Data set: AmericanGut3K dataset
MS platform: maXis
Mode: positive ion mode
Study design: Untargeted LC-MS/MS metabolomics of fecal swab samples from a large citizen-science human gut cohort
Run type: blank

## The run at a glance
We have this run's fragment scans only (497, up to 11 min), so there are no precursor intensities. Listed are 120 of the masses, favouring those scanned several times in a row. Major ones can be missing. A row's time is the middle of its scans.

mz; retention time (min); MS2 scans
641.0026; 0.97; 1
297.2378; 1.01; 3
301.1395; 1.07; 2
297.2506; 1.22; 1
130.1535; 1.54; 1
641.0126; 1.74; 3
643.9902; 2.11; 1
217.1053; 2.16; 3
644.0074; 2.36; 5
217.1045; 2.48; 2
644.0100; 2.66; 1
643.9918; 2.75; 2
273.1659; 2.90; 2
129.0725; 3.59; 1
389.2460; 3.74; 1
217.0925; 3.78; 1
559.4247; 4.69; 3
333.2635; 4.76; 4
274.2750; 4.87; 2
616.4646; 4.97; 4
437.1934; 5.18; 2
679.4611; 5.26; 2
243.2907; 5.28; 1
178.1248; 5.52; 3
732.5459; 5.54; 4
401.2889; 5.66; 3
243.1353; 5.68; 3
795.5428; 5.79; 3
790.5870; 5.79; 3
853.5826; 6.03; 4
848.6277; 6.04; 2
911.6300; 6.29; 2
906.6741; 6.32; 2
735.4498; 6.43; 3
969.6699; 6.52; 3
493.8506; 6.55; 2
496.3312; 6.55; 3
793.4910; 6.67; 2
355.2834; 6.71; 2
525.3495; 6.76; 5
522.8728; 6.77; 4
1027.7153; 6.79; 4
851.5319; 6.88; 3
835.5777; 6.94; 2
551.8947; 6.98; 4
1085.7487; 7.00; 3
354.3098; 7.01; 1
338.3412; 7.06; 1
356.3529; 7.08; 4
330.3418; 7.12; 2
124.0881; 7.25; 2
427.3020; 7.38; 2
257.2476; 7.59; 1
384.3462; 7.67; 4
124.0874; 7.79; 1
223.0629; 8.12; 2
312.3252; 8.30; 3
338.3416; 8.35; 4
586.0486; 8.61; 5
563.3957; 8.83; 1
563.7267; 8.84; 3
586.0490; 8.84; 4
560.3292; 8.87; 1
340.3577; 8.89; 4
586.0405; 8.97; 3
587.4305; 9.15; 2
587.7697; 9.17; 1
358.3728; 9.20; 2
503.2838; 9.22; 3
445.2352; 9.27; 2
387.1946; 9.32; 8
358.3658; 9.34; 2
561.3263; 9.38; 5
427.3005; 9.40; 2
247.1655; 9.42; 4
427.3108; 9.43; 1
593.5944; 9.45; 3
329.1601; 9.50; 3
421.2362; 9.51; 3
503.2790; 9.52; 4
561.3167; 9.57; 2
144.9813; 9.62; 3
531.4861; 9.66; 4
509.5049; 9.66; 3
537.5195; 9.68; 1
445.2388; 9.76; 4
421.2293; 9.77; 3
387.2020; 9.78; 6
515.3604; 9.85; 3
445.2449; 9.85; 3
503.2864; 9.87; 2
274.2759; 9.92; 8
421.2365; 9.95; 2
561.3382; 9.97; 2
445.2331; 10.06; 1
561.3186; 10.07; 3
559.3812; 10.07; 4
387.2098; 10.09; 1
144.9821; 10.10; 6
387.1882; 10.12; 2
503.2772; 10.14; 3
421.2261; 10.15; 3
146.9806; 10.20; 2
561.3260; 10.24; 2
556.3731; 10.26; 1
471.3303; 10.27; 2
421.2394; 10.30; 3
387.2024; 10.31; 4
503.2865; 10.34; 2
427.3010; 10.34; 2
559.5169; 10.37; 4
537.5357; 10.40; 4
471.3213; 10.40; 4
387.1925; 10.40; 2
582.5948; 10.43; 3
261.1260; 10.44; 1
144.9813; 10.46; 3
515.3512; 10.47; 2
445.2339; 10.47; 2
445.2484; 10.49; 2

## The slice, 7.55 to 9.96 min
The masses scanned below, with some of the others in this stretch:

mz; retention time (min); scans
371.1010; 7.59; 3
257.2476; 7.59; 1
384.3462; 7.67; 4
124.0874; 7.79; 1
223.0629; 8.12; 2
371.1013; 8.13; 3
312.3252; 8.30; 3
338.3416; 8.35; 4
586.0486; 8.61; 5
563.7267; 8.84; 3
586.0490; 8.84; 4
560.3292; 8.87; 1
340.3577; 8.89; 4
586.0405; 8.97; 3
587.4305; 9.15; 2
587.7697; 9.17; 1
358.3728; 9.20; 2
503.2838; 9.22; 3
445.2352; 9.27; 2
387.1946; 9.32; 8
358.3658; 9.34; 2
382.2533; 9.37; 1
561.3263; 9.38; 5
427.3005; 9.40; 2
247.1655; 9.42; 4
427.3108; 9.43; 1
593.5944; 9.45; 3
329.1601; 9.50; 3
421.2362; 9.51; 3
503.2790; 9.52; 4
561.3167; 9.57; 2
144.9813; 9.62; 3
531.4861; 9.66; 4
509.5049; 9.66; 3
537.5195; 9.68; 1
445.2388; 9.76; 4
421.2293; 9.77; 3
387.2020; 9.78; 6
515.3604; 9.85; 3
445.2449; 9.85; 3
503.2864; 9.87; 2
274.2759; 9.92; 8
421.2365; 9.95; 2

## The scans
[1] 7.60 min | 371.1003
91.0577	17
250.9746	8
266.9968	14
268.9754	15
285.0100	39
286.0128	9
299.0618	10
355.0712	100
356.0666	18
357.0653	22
Reads as siloxane background ion.

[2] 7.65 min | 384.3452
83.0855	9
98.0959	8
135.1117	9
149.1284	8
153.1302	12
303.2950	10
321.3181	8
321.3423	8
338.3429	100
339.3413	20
Best ion formula, uncertain: C23H46NO3+.
Peaks:
  83.0855 C6H11+
  98.0959 C6H12N+
  338.3429 C22H44NO+ loss of CH2O2

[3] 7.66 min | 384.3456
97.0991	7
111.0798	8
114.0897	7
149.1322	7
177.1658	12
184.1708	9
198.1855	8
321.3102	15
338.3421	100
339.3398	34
Ion C23H46NO3+, likely [M+H]+ of C23H45NO3; structure open.
Peaks:
  111.0798 C7H11O+
  149.1322 C11H17+
  198.1855 C12H24NO+ loss of C11H22O2
  338.3421 C22H44NO+ loss of CH2O2

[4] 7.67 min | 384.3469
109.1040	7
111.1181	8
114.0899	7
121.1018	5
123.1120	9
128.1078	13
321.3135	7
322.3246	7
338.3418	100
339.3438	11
Ion C23H46NO3+, likely [M+H]+ of C23H45NO3; structure open.
Peaks:
  121.1018 C9H13+
  128.1078 C7H14NO+
  321.3135 C22H41O+ loss of CH5NO2
  338.3418 C22H44NO+ loss of CH2O2

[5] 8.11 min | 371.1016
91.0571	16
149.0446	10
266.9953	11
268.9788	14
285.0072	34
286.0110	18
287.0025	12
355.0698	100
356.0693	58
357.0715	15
Reads as siloxane background ion.

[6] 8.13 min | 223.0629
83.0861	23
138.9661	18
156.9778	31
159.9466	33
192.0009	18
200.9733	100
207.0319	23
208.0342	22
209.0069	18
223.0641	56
Best ion formula, uncertain: C9H19S3+. A better scan would help confirm this. Some main peaks are unassigned, so the spectrum may be mixed.

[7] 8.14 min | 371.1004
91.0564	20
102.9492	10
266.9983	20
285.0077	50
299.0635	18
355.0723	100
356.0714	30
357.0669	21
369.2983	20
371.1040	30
Reads as siloxane background ion.

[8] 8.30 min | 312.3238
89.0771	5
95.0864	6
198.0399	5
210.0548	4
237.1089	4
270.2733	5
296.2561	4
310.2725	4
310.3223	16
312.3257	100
Best ion formula, uncertain: C20H42NO+. A better scan would help confirm this.

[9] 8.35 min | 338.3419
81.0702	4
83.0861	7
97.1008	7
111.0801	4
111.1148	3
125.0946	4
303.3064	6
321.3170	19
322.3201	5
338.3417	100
Ion formula C22H44NO+; adduct and structure open. A better scan would help confirm this.

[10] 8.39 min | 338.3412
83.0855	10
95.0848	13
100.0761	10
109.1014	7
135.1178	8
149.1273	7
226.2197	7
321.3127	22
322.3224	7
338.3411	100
A weak lead: FA 22:1 amide, C22H43NO, [M+H]+.

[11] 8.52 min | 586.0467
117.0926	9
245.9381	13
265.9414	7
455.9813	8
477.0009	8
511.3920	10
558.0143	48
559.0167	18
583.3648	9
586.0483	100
Losses from the precursor: C2H4 to 558.0143. No confident formula. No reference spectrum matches.

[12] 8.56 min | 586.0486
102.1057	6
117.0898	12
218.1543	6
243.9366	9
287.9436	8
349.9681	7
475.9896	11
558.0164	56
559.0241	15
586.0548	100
Losses from the precursor: C2H4 to 558.0164. No confident formula. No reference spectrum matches.

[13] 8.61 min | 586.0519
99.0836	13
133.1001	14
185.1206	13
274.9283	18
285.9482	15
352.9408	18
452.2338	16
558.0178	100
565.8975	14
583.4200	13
Best ion formula, uncertain: C23H18BrN9NaO4+. A better scan would help confirm this.

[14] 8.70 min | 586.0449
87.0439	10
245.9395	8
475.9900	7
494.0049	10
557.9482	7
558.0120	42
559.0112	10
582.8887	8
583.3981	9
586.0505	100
Losses from the precursor: C2H4 to 558.0120. Fragments with one fitting formula: 87.0439 C4H7O2+. Formula candidates: C15H23N3NaO16P2+, score 0.14. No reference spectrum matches.

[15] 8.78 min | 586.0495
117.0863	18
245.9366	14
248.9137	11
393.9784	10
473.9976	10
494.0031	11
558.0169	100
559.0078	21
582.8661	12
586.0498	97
Losses from the precursor: C2H4 to 558.0169. No confident formula. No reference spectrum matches.

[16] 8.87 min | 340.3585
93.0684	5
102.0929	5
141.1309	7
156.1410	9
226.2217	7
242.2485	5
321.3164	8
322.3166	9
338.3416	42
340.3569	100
Best ion formula, uncertain: C22H46NO+. A better scan would help confirm this.

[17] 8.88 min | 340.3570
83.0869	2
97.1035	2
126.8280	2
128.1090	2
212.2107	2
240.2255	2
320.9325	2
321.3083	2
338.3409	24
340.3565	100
Best ion formula, uncertain: C22H46NO+.

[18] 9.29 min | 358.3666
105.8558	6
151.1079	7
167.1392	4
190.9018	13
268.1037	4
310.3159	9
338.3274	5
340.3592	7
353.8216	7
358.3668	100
Best ion formula, uncertain: C22H48NO2+. A better scan would help confirm this.

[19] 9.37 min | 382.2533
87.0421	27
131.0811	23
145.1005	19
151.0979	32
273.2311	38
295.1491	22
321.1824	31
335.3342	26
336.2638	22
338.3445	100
Fragments with one fitting formula: 145.1005 C11H13+, 131.0811 C5H11N2O2+. No confident formula. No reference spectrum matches.

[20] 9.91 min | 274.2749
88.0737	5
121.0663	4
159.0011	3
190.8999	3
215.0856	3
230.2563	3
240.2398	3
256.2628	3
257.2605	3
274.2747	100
Best ion formula, uncertain: C16H36NO2+.

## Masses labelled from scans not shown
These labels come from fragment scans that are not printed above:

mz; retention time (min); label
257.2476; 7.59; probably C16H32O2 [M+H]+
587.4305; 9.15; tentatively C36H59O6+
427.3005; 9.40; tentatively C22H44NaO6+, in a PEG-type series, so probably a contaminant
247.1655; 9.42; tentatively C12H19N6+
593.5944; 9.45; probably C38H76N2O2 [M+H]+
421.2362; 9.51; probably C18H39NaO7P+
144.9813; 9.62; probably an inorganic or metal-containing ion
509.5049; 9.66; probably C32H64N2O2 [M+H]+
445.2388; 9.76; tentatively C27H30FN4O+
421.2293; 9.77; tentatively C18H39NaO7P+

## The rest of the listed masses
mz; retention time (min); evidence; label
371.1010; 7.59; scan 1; probably a siloxane background ion
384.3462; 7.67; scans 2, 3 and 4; probably C23H45NO3 [M+H]+
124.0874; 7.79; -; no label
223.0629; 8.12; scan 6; tentatively C9H19S3+ (the spectrum may be mixed)
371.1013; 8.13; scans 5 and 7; probably a siloxane background ion
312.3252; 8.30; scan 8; tentatively C20H42NO+
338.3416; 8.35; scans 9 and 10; tentatively FA 22:1 amide, C22H43NO [M+H]+, usually a lab contaminant
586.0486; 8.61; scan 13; tentatively C23H18BrN9NaO4+
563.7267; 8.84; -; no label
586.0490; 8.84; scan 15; no label
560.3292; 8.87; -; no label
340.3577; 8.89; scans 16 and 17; tentatively C22H46NO+
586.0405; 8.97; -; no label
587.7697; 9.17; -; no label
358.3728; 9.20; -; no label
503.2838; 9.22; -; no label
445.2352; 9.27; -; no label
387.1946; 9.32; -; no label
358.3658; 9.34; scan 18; tentatively C22H48NO2+
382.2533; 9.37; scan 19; no label
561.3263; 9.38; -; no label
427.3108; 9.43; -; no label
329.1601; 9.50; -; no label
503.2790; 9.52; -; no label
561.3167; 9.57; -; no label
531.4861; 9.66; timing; probably [M+Na]+ of the molecule that gives 509.5049 (C32H64N2O2)
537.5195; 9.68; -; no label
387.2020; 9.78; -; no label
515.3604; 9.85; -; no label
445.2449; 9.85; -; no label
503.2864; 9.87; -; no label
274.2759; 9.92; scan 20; tentatively C16H36NO2+
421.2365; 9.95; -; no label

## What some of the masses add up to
- At 9.66 min, 2 masses probably come from one molecule, C32H64N2O2: 509.5049 [M+H]+ and 531.4861 [M+Na]+.